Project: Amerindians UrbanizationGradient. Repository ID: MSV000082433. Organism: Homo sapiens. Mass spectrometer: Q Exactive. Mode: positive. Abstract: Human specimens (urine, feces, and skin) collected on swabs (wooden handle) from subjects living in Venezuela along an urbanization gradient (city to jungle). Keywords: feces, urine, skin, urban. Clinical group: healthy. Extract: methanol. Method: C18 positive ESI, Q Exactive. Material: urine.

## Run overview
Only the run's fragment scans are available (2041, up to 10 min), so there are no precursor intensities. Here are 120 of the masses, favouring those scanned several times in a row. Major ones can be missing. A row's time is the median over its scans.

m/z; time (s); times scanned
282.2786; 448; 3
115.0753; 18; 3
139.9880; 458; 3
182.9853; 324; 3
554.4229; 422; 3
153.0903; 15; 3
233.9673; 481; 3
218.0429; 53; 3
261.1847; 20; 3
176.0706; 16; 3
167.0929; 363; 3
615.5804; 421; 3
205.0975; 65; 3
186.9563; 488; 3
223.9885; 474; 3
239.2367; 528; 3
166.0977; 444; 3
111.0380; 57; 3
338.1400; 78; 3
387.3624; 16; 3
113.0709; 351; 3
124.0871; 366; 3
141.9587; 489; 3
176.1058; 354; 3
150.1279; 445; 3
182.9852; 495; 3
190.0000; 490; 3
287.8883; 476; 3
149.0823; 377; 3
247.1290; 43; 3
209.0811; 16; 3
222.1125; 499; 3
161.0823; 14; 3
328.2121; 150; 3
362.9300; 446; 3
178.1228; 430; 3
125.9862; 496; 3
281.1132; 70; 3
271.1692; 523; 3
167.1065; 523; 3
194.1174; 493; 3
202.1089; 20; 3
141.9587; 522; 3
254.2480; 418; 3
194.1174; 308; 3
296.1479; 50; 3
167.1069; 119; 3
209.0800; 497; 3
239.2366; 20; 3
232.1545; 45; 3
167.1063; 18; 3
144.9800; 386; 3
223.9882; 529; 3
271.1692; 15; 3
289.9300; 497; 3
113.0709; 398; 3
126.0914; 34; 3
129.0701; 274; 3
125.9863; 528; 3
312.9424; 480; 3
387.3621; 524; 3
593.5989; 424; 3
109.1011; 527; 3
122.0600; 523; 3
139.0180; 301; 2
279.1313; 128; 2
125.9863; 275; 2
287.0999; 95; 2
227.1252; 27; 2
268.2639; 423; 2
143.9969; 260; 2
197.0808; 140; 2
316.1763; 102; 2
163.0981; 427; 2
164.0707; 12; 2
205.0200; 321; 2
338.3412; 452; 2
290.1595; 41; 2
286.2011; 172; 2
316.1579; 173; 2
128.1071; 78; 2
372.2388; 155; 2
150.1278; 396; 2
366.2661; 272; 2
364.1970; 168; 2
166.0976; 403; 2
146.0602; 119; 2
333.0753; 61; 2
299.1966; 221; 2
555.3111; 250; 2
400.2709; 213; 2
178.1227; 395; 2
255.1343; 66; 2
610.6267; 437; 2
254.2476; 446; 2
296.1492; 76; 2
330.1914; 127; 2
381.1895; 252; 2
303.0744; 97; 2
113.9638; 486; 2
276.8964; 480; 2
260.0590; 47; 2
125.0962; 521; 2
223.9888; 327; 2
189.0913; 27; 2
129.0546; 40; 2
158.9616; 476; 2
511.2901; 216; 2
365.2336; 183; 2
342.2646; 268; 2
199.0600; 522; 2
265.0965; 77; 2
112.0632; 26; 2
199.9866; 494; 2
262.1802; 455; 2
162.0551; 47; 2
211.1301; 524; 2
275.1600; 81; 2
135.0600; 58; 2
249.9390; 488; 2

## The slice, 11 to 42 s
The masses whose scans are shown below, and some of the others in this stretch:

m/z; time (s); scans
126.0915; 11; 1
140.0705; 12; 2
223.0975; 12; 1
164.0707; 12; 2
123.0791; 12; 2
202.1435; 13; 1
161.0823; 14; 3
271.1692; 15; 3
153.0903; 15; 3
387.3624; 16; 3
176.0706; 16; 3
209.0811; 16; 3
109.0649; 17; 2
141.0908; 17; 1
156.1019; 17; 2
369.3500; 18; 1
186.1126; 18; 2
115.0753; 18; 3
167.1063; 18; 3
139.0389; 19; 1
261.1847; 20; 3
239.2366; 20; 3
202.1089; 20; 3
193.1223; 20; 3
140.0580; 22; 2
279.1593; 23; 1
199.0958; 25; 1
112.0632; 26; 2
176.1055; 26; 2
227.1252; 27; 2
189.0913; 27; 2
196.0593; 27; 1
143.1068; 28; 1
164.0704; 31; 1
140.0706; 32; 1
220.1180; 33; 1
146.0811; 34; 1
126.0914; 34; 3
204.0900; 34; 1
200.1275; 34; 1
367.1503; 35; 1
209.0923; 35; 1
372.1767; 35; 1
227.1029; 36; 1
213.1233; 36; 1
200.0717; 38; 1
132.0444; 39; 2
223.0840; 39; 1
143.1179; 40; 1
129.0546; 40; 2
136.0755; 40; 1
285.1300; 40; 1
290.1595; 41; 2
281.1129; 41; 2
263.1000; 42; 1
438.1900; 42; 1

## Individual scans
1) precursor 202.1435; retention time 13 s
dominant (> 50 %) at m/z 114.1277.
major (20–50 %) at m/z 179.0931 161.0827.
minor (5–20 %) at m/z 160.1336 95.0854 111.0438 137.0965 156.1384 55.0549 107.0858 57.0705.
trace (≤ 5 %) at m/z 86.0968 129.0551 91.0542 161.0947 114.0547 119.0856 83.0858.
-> Mass differences fit C2H2O to 160.1336. [M+H]+ of C10H19NO3, probably N-Acetylaminooctanoic acid, CCCCCCC(NC(C)=O)C(=O)O. Estimated probability 0.79. Likely class: Carboxylic acids and derivatives.
Chance of each structure for C10H19NO3 [M+H]+: N-Acetylaminooctanoic acid, CCCCCCC(NC(C)=O)C(=O)O 0.79 | something else 0.21

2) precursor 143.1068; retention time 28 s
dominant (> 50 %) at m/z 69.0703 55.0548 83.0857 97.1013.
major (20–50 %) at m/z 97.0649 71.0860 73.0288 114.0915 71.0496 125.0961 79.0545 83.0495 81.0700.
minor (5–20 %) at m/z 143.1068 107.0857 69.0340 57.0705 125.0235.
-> Mass differences fit H2O to 125.0961, CH2O2 to 97.1013, C2H6O to 97.0649, C2H4O2 to 83.0857. Likely formula C8H14O2 ([M+H]+, ion C8H15O2+). Estimated probability 0.80.
Chance of each structure for C8H14O2 [M+H]+: CCCC1CCCC(=O)O1 0.10 | something else 0.90

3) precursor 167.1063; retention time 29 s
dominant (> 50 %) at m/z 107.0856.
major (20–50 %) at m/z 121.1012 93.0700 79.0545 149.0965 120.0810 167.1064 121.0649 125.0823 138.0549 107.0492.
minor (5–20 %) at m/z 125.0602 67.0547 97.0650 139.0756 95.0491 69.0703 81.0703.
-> Mass differences fit H2O to 149.0965, CH2O2 to 121.1012, C2H6O to 121.0649, C2H4O2 to 107.0856. By mass alone: 149.0965 C10H13O+, 121.1012 C9H13+, 107.0856 C8H11+, 93.0700 C7H9+, 79.0545 C6H7+. Formula: undetermined. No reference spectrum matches.

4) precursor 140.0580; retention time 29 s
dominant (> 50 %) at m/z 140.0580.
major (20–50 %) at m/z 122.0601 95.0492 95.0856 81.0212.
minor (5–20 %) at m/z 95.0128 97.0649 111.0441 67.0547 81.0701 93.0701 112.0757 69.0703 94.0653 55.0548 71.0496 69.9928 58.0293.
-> By mass alone: 95.0128 C5H3O2+, 94.0653 C6H8N+, 71.0496 C4H7O+, 67.0547 C5H7+. Formula: undetermined. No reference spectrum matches.

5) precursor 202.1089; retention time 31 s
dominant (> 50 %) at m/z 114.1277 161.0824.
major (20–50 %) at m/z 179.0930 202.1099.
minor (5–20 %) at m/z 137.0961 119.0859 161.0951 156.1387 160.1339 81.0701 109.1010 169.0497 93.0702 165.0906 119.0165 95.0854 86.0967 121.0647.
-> The ion is C10H12N5+. This scan alone may not settle the call. Much of the strong signal is not assigned to this ion.

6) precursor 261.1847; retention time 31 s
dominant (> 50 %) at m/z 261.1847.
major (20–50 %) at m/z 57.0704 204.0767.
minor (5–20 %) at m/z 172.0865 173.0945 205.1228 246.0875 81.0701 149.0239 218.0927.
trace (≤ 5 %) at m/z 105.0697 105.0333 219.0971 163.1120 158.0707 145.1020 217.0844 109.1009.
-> Mass differences fit C4H8 to 205.1228. The ion is C17H25O2+. This scan alone may not settle the call.

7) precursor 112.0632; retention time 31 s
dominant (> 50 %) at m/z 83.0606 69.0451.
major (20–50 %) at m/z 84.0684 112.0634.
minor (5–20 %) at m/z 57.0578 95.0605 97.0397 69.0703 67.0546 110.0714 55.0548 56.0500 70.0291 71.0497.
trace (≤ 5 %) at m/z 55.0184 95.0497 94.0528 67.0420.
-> Mass differences fit CO to 84.0684. By mass alone: 97.0397 C4H5N2O+, 95.0605 C5H7N2+, 83.0606 C4H7N2+, 69.0451 C3H5N2+, 67.0546 C5H7+. Formula: undetermined. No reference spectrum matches.

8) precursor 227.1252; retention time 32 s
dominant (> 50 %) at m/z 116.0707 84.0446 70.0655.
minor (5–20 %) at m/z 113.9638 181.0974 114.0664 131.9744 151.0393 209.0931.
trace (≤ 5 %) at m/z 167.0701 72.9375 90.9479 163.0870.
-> Best ion formula, uncertain: C8H15N6O2+. This spectrum alone may not be enough to confirm it. Estimated probability 0.77.
Chance of each structure for C4H7N3O [2M+H]+: Creatinine, CN1CC(=O)NC1=N 0.25 | something else 0.75

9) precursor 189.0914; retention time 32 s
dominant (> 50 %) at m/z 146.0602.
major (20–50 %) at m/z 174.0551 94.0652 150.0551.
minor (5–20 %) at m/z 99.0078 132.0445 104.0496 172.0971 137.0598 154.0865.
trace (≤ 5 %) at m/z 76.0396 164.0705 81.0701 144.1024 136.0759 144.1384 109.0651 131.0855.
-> By mass alone: 94.0652 C6H8N+. Formula: undetermined. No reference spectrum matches.

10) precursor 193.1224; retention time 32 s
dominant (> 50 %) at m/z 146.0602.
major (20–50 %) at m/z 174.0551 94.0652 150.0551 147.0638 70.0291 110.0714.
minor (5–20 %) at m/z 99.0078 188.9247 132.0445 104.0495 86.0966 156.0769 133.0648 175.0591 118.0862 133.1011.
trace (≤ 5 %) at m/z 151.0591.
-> By mass alone: 133.1011 C10H13+, 86.0966 C5H12N+. Formula: undetermined. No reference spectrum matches.

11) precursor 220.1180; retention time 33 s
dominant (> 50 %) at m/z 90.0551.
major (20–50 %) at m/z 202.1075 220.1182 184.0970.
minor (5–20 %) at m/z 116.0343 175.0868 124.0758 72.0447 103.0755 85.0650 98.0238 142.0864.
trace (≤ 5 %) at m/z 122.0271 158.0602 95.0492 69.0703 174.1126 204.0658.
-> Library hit: pantothenic acid; C9H17NO5; [M+H]+; CC(C)(CO)C(O)C(=O)NCCC(=O)O. Belongs to Organic oxygen compounds > Organooxygen compounds.

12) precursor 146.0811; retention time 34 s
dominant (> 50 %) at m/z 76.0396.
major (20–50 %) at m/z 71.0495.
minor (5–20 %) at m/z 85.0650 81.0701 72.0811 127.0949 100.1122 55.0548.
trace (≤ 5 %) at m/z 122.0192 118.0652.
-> Mass differences fit C2H5NO2 to 71.0495. Tentatively N-Isobutyrylglycine, CC(C)C(=O)NCC(=O)O (C6H11NO3, [M+H]+). Estimated probability 0.65. Likely class: Carboxylic acids and derivatives.
Chance of each structure for C6H11NO3 [M+H]+: N-Isobutyrylglycine, CC(C)C(=O)NCC(=O)O 0.65 | N-butyrylglycine, CCCC(=O)NCC(=O)O 0.11 | something else 0.24

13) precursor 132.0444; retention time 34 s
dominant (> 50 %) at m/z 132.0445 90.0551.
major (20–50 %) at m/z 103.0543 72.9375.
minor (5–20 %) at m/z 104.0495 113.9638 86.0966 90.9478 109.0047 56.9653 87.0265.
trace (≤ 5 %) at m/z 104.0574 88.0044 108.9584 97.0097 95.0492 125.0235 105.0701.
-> Mass differences fit CO to 104.0495. The ion is C8H6NO+. This ion alone may not settle the call.

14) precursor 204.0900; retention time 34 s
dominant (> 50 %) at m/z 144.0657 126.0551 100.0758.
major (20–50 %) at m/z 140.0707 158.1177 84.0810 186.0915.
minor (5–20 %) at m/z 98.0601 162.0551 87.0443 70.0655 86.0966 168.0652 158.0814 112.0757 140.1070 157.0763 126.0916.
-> By mass alone: 157.0763 C10H9N2+, 86.0966 C5H12N+, 84.0810 C5H10N+, 70.0655 C4H8N+. Formula: undetermined. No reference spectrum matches.

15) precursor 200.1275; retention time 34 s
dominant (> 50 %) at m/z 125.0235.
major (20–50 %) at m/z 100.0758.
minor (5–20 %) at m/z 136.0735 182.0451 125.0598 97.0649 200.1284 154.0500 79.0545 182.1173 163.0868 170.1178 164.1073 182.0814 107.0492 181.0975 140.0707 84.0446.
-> Best ion formula, uncertain: C10H18NO3+. Much of the strong signal is not assigned to this ion.

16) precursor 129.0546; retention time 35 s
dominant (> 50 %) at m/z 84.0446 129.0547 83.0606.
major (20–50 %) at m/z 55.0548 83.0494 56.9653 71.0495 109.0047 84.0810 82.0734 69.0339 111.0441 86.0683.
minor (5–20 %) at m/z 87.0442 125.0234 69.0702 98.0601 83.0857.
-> Mass differences fit H2O to 111.0441, CH2O2 to 83.0494, C2H4O2 to 69.0339, C2H2O3 to 55.0548. By mass alone: 84.0446 C4H6NO+, 83.0606 C4H7N2+, 83.0494 C5H7O+, 71.0495 C4H7O+, 55.0548 C4H7+. Formula: undetermined. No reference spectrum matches.

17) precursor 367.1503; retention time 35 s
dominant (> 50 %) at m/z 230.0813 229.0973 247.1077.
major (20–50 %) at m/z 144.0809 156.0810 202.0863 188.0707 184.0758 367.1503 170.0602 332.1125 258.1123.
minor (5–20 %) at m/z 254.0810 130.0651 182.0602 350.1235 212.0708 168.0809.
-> Best formula C17H22N2O7 as [M+H]+; not identified further.

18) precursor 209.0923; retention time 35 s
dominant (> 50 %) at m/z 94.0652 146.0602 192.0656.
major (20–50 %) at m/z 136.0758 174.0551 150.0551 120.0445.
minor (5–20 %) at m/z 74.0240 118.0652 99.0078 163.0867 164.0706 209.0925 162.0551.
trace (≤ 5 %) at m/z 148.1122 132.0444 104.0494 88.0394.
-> Putatively Kynurenine (C10H12N2O3, [M+H]+): Nc1ccccc1C(=O)CC(N)C(=O)O. (Organooxygen compounds)

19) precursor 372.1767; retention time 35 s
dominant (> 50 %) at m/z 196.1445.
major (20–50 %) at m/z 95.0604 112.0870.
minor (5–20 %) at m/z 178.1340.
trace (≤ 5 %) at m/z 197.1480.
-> Mass differences fit C6H8O6 to 196.1445. By mass alone: 95.0604 C5H7N2+. Tentative formulas, best first: C16H26N3O7+ 0.51. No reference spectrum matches.

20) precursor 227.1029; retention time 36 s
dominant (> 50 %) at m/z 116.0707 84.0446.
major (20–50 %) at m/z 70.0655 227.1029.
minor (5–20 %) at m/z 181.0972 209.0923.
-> Level 2: PyroGlu-Pro | C10H14N2O4 | [M+H]+ | C(=O)(O)C1CCCN1C(=O)C1CCC(=O)N1. Belongs to Carboxylic acids and derivatives.

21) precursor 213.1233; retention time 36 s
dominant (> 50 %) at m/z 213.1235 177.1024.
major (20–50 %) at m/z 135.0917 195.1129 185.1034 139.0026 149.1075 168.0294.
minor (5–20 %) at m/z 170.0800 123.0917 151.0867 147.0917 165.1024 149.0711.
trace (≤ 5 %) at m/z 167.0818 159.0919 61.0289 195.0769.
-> Mass differences fit H2O to 195.1129, 2 H2O to 177.1024, CH2O2 + H2O to 149.1075. Likely formula C10H16N2O3 ([M+H]+, ion C10H17N2O3+). Estimated probability 0.84.

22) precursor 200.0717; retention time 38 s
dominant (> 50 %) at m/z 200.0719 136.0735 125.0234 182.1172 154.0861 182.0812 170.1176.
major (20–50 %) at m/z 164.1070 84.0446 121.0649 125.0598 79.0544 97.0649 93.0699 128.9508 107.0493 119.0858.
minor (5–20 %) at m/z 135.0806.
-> Best ion formula, uncertain: C7H15NNaO2S+. This ion alone may not settle the call.

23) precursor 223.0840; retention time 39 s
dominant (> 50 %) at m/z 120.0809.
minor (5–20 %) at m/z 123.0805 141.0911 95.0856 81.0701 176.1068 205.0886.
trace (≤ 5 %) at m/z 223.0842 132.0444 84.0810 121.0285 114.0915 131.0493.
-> Best ion formula, uncertain: C12H12N2NaO+. This ion alone may not settle the call. Estimated probability 0.71.

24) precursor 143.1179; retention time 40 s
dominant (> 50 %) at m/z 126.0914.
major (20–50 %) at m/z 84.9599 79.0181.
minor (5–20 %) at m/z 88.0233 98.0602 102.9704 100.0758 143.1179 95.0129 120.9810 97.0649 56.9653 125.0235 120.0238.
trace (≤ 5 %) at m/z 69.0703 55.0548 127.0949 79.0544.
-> Mass differences fit NH3 to 126.0914, C2H7N to 98.0602. Likely formula C7H14N2O ([M+H]+, ion C7H15N2O+). Estimated probability 0.70.

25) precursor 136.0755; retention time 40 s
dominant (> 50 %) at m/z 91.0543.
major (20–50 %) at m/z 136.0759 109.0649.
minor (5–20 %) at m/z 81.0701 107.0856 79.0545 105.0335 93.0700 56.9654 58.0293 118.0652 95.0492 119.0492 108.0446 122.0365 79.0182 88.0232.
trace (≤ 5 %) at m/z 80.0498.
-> The ion is C8H10NO+. Estimated probability 1.00.

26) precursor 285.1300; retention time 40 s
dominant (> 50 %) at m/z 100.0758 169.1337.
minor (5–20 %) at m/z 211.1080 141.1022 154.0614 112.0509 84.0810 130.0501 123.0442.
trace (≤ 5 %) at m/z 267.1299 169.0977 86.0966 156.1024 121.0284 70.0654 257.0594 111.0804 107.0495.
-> By mass alone: 84.0810 C5H10N+. Formula: undetermined. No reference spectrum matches.

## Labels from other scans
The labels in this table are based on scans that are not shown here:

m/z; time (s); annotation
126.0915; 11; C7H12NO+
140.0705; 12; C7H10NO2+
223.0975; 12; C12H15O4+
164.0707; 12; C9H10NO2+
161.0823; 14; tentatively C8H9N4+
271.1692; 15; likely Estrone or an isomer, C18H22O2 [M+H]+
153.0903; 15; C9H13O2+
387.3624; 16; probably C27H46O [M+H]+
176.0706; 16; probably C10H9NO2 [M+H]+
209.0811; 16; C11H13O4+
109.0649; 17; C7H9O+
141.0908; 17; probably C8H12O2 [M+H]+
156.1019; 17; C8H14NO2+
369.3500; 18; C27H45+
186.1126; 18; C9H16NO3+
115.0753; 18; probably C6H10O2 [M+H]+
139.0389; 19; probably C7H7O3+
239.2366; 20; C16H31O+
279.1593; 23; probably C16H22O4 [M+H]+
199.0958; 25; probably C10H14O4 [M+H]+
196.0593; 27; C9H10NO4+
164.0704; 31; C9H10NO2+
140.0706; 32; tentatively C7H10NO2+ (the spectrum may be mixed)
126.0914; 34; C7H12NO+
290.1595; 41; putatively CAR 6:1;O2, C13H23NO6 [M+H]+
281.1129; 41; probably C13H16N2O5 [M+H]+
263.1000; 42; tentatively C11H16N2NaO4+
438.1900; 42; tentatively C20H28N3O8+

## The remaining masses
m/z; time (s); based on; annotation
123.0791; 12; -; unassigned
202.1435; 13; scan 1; likely N-Acetylaminooctanoic acid, C10H19NO3 [M+H]+
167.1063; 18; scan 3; unassigned
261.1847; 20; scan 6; probably C17H25O2+
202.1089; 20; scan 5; probably C10H12N5+ (the spectrum may be mixed)
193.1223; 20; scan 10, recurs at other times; unassigned (perhaps background, or a peak's tail)
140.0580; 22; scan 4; unassigned
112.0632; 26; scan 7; unassigned
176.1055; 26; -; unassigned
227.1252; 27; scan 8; tentatively C8H15N6O2+
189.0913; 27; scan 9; unassigned
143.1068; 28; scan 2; probably C8H14O2 [M+H]+
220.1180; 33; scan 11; putatively pantothenic acid, C9H17NO5 [M+H]+
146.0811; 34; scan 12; tentatively N-Isobutyrylglycine, C6H11NO3 [M+H]+
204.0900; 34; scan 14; unassigned
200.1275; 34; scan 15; tentatively C10H18NO3+ (the spectrum may be mixed)
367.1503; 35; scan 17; probably C17H22N2O7 [M+H]+
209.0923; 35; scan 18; putatively Kynurenine, C10H12N2O3 [M+H]+
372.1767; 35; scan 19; unassigned
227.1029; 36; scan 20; putatively PyroGlu-Pro, C10H14N2O4 [M+H]+
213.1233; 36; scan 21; probably C10H16N2O3 [M+H]+
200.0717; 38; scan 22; tentatively C7H15NNaO2S+
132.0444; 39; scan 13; probably C8H6NO+
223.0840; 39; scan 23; tentatively C12H12N2NaO+
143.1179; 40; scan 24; probably C7H14N2O [M+H]+
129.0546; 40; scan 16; unassigned
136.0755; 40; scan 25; C8H10NO+
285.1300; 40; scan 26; unassigned